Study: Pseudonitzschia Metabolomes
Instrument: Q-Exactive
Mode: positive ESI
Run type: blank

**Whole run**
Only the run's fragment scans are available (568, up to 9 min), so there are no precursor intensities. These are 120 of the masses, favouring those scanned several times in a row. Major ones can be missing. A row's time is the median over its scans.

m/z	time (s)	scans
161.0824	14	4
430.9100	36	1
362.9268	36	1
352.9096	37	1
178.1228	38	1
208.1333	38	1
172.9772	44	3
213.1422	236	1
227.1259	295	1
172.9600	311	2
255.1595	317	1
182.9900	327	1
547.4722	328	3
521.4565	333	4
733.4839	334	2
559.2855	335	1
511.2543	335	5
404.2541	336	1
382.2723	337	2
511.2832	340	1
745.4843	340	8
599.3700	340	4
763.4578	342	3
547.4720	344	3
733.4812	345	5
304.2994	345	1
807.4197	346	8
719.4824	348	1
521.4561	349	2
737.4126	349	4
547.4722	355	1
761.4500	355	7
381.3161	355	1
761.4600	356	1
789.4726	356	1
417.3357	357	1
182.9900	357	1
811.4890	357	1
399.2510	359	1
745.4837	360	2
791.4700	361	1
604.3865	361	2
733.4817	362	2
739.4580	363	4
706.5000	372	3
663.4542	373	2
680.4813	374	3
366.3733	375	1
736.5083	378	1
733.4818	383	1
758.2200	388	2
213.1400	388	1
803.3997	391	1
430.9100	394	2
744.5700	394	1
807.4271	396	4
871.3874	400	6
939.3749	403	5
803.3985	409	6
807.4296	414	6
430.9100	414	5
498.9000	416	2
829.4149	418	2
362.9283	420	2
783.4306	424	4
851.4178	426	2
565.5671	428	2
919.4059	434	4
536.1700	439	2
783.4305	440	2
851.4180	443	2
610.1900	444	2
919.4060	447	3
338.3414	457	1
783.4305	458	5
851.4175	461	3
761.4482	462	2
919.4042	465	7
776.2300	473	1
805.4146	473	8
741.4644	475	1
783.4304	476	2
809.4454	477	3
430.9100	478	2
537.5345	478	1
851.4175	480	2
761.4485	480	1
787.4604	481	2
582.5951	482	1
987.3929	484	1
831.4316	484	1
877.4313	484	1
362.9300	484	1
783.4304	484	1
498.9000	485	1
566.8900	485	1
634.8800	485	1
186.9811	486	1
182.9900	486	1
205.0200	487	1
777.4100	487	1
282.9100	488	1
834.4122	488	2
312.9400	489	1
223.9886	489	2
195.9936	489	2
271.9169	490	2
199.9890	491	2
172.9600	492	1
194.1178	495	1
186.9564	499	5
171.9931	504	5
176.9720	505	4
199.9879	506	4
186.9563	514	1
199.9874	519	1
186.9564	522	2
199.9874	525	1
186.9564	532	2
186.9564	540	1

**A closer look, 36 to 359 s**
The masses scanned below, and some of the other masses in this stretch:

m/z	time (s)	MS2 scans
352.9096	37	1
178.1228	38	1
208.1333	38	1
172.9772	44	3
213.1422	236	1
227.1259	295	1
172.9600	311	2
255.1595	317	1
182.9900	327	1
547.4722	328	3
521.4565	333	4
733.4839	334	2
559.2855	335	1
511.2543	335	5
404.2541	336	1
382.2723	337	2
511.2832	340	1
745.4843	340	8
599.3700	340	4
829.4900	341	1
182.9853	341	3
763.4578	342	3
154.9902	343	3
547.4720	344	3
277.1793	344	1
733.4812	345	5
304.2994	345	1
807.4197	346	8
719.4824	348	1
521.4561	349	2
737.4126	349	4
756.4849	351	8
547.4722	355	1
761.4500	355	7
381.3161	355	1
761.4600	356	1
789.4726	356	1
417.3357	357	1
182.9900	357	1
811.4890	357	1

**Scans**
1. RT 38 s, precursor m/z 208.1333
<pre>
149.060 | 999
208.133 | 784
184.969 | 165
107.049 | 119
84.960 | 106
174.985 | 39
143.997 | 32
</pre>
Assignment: Ion formula C12H18NO2+; adduct and structure open.
Assigned peaks:
  107.049 = C7H7O+
  149.060 = C9H9O2+
  208.133 = C12H18NO2+ (precursor)

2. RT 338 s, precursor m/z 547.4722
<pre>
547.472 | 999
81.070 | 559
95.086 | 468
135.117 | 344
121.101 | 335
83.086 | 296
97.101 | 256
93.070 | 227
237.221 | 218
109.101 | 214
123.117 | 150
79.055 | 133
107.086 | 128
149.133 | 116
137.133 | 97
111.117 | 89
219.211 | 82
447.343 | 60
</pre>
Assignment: Ion formula C35H63O4+; adduct and structure open. Likely class: Glycerolipids.
Assigned peaks:
  79.055 = C6H7+
  81.070 = C6H9+
  83.086 = C6H11+
  93.070 = C7H9+
  95.086 = C7H11+
  97.101 = C7H13+
  107.086 = C8H11+
  109.101 = C8H13+
  111.117 = C8H15+
  121.101 = C9H13+
  123.117 = C9H15+
  135.117 = C10H15+
  137.133 = C10H17+
  149.133 = C11H17+
  219.211 = C16H27+
  237.221 = C16H29O+
  547.472 = C35H63O4+ (precursor)

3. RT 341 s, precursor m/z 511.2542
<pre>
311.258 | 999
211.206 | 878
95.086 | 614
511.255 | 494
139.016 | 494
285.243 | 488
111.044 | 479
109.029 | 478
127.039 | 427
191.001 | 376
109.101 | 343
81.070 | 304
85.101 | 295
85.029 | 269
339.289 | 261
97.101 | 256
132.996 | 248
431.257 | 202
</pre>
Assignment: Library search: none. Formula: undetermined. Small ions: 127.039 C6H7O3+, 111.044 C6H7O2+, 109.101 C8H13+, 109.029 C6H5O2+, 97.101 C7H13+, 95.086 C7H11+, 85.101 C6H13+, 85.029 C4H5O2+, 81.070 C6H9+.

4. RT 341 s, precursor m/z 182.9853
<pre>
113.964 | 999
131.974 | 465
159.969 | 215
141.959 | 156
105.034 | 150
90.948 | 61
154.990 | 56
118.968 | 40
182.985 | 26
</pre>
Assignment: Reads as inorganic or metal-containing ion.

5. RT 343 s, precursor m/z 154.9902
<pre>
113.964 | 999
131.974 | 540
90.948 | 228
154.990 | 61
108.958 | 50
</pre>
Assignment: Reads as inorganic or metal-containing ion.

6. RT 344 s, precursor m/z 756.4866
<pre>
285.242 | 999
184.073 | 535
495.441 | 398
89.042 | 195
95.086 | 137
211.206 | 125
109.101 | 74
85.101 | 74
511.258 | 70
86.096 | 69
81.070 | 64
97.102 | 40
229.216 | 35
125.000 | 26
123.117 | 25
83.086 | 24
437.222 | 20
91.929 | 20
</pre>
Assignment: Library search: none. Formula: undetermined. Small ions: 109.101 C8H13+, 95.086 C7H11+, 86.096 C5H12N+, 85.101 C6H13+, 81.070 C6H9+.

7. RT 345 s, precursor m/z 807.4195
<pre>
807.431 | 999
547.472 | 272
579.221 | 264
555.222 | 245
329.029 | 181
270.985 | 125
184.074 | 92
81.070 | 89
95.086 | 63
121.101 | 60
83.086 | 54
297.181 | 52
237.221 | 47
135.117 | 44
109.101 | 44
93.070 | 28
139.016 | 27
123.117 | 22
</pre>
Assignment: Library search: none. Formula: undetermined. Small ions: 135.117 C10H15+, 123.117 C9H15+, 121.101 C9H13+, 109.101 C8H13+, 95.086 C7H11+, 93.070 C7H9+, 83.086 C6H11+, 81.070 C6H9+.

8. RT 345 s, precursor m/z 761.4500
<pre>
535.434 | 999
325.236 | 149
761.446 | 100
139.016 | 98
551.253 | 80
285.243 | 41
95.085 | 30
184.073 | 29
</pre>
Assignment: Likely the lipid SQDG 28:0 (C37H70O12S, [M+Na]+).
Assigned peaks:
  285.243 = C17H33O3+
  325.236 = C17H34NaO4+
  535.434 = C31H60NaO5+
  551.253 = C25H43O11S+
  761.446 = C37H70NaO12S+ (precursor)

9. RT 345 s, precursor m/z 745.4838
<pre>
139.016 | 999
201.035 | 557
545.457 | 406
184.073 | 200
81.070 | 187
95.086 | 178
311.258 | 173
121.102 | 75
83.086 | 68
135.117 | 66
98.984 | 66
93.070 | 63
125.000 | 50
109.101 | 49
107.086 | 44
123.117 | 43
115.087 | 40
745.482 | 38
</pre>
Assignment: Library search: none. Formula: undetermined. Small ions: 135.117 C10H15+, 121.102 C9H13+, 95.086 C7H11+, 93.070 C7H9+, 83.086 C6H11+, 81.070 C6H9+.

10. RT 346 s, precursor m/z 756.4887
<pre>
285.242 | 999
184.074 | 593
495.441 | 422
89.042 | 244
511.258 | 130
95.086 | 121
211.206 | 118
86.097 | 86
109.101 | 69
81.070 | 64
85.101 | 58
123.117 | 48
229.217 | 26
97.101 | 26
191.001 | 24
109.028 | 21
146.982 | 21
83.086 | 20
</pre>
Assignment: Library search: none. Formula: undetermined. Small ions: 109.101 C8H13+, 95.086 C7H11+, 86.097 C5H12N+, 85.101 C6H13+, 81.070 C6H9+.

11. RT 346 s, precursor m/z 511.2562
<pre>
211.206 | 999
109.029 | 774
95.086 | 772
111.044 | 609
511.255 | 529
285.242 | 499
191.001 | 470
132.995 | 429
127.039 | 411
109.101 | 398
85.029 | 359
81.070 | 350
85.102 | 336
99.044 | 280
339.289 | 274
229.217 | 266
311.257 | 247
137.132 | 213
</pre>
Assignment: Likely the lipid SQMG 14:0 (C23H44O11S, [M+H-H2O]+).
Assigned peaks:
  81.070 = C6H9+
  85.029 = C4H5O2+
  85.102 = C6H13+
  95.086 = C7H11+
  99.044 = C5H7O2+
  109.029 = C6H5O2+
  109.101 = C8H13+
  111.044 = C6H7O2+
  127.039 = C6H7O3+
  132.995 = C4H5O3S+
  137.132 = C10H17+
  191.001 = C6H7O5S+
  211.206 = C14H27O+
  229.217 = C14H29O2+
  285.242 = C17H33O3+
  339.289 = C21H39O3+
  511.255 = C23H43O10S+ (precursor)

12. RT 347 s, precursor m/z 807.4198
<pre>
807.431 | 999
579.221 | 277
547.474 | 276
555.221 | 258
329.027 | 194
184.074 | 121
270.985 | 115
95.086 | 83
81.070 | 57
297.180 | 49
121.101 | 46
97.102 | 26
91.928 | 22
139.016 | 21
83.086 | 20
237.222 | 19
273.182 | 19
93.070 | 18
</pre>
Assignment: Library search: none. Formula: undetermined. Small ions: 121.101 C9H13+, 97.102 C7H13+, 95.086 C7H11+, 93.070 C7H9+, 83.086 C6H11+, 81.070 C6H9+.

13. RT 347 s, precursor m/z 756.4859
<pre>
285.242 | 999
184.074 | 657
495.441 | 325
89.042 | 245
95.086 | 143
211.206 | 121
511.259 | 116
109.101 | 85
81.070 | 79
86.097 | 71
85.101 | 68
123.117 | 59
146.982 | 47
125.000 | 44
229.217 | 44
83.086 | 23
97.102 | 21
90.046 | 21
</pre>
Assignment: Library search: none. Formula: undetermined. Small ions: 123.117 C9H15+, 109.101 C8H13+, 95.086 C7H11+, 86.097 C5H12N+, 85.101 C6H13+, 81.070 C6H9+.

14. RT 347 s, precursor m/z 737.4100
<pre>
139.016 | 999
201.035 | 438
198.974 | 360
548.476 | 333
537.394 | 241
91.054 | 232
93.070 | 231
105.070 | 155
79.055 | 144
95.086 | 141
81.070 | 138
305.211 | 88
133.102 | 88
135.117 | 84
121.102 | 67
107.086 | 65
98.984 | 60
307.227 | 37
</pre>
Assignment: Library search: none. Formula: undetermined. Small ions: 135.117 C10H15+, 133.102 C10H13+, 121.102 C9H13+, 107.086 C8H11+, 105.070 C8H9+, 95.086 C7H11+, 93.070 C7H9+, 91.054 C7H7+, 81.070 C6H9+, 79.055 C6H7+.

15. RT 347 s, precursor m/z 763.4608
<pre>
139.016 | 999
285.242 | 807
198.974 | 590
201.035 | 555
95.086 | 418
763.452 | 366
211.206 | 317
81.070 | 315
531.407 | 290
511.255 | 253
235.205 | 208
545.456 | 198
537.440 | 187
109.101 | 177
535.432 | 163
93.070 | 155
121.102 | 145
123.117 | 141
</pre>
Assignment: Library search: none. Formula: undetermined. Small ions: 123.117 C9H15+, 121.102 C9H13+, 109.101 C8H13+, 95.086 C7H11+, 93.070 C7H9+, 81.070 C6H9+.

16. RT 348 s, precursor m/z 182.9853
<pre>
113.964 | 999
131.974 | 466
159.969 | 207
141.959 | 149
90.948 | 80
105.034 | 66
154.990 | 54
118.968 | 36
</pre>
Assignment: Reads as inorganic or metal-containing ion.

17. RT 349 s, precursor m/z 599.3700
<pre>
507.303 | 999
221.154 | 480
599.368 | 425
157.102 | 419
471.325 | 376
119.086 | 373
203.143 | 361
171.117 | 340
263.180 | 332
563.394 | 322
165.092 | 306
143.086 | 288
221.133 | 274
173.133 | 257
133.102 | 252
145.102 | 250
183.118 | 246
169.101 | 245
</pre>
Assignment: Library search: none. Formula: undetermined. Mass differences fit HCl to 563.394. Small ions: 173.133 C13H17+, 171.117 C13H15+, 169.101 C13H13+, 157.102 C12H13+, 145.102 C11H13+, 143.086 C11H11+, 133.102 C10H13+, 119.086 C9H11+.

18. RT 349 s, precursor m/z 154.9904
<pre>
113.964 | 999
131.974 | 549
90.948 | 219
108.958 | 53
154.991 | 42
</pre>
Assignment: Reads as inorganic or metal-containing ion.

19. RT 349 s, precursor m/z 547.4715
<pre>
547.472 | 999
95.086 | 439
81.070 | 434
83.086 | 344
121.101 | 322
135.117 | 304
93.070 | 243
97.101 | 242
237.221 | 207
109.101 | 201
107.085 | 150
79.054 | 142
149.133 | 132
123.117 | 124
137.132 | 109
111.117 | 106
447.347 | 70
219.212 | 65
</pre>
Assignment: Ion formula probably C35H63O4+.
Assigned peaks:
  79.054 = C6H7+
  81.070 = C6H9+
  83.086 = C6H11+
  93.070 = C7H9+
  95.086 = C7H11+
  97.101 = C7H13+
  107.085 = C8H11+
  109.101 = C8H13+
  111.117 = C8H15+
  121.101 = C9H13+
  123.117 = C9H15+
  135.117 = C10H15+
  137.132 = C10H17+
  149.133 = C11H17+
  219.212 = C16H27+
  237.221 = C16H29O+
  447.347 = C28H47O4+
  547.472 = C35H63O4+ (precursor)

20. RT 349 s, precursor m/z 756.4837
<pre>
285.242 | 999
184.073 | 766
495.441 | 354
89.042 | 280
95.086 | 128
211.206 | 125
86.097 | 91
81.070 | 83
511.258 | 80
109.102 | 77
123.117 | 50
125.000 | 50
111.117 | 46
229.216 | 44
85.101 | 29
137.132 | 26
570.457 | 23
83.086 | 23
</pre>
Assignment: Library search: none. Formula: undetermined. Small ions: 109.102 C8H13+, 95.086 C7H11+, 86.097 C5H12N+, 81.070 C6H9+.

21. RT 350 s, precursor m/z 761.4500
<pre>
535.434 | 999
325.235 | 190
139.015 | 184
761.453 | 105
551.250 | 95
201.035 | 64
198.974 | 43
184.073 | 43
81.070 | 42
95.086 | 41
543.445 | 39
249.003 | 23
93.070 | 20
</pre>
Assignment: Likely the lipid SQDG 28:0 (C37H70O12S, [M+Na]+).
Assigned peaks:
  81.070 = C6H9+
  95.086 = C7H11+
  325.235 = C17H34NaO4+
  535.434 = C31H60NaO5+
  551.250 = C23H44NaO11S+
  761.453 = C37H70NaO12S+ (precursor)

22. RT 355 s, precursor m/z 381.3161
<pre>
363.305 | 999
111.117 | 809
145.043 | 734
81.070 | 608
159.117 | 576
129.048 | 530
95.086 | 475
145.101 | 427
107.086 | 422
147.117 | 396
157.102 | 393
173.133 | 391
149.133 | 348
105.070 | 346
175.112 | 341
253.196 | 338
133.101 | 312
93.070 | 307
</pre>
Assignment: Ion formula C27H41O+; adduct and structure open. Likely class: Steroids and steroid derivatives.
Assigned peaks:
  81.070 = C6H9+
  93.070 = C7H9+
  95.086 = C7H11+
  105.070 = C8H9+
  107.086 = C8H11+
  111.117 = C8H15+
  133.101 = C10H13+
  145.101 = C11H13+
  147.117 = C11H15+
  149.133 = C11H17+
  157.102 = C12H13+
  159.117 = C12H15+
  173.133 = C13H17+
  175.112 = C12H15O+
  253.196 = C19H25+
  363.305 = C27H39+

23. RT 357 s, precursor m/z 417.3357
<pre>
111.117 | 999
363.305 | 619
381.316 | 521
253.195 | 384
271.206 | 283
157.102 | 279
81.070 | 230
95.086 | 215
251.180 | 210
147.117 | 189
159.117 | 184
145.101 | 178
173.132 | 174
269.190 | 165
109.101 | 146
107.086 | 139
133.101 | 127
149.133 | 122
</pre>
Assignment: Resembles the [M+H]+ spectrum of cholestan-6-oxo-3,5-diol (LMST01010126) (CC(C)CCCC(C)C1CCC2C3CC(=O)C4(O)CC(O)CCC4(C)C3CCC12C, m/z 419.3520); the precursor differs by -H2. 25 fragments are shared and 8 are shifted. Likely C27H44O3, observed as [M+H]+. Treat the relationship as a lead only.
Assigned peaks:
  81.070 = C6H9+
  95.086 = C7H11+
  107.086 = C8H11+
  109.101 = C8H13+
  111.117 = C8H15+
  133.101 = C10H13+
  145.101 = C11H13+
  147.117 = C11H15+
  149.133 = C11H17+
  157.102 = C12H13+
  159.117 = C12H15+
  173.132 = C13H17+
  271.206 = C19H27O+
  363.305 = C27H39+
  381.316 = C27H41O+

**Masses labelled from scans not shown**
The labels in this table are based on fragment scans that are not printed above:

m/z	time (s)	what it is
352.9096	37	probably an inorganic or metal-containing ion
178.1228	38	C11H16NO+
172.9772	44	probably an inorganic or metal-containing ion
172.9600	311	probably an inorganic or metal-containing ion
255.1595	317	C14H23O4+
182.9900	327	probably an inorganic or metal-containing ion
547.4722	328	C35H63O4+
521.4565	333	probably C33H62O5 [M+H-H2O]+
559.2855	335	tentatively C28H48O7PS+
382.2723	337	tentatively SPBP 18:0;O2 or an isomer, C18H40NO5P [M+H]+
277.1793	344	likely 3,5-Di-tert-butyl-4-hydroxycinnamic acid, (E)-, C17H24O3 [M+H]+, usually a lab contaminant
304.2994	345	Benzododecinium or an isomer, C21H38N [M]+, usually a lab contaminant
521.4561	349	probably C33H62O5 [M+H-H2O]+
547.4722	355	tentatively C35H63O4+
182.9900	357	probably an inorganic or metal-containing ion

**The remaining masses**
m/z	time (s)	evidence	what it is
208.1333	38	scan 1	C12H18NO2+
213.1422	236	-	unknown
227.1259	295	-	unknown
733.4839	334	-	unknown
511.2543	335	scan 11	likely SQMG 14:0, C23H44O11S [M+H-H2O]+
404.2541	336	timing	probably [M+Na]+ of the molecule that gives 382.2723 (tentatively SPBP 18:0;O2 or an isomer)
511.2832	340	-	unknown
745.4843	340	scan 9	unknown
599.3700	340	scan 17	unknown
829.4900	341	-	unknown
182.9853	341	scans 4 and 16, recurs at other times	probably an inorganic or metal-containing ion (perhaps background, or a peak's tail)
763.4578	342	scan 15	unknown
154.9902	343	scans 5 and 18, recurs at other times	probably an inorganic or metal-containing ion (perhaps background, or a peak's tail)
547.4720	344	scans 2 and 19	C35H63O4+
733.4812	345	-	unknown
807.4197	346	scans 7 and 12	unknown
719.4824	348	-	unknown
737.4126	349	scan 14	unknown
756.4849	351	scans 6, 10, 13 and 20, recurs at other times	unknown (perhaps background, or a peak's tail)
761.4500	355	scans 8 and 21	likely SQDG 28:0, C37H70O12S [M+Na]+
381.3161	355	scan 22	C27H41O+
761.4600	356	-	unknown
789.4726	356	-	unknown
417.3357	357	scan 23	probably C27H44O3 [M+H]+
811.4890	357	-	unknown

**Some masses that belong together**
- At 337 s, 2 masses probably come from one molecule, tentatively SPBP 18:0;O2 or an isomer (C18H40NO5P): 382.2723 [M+H]+ and 404.2541 [M+Na]+.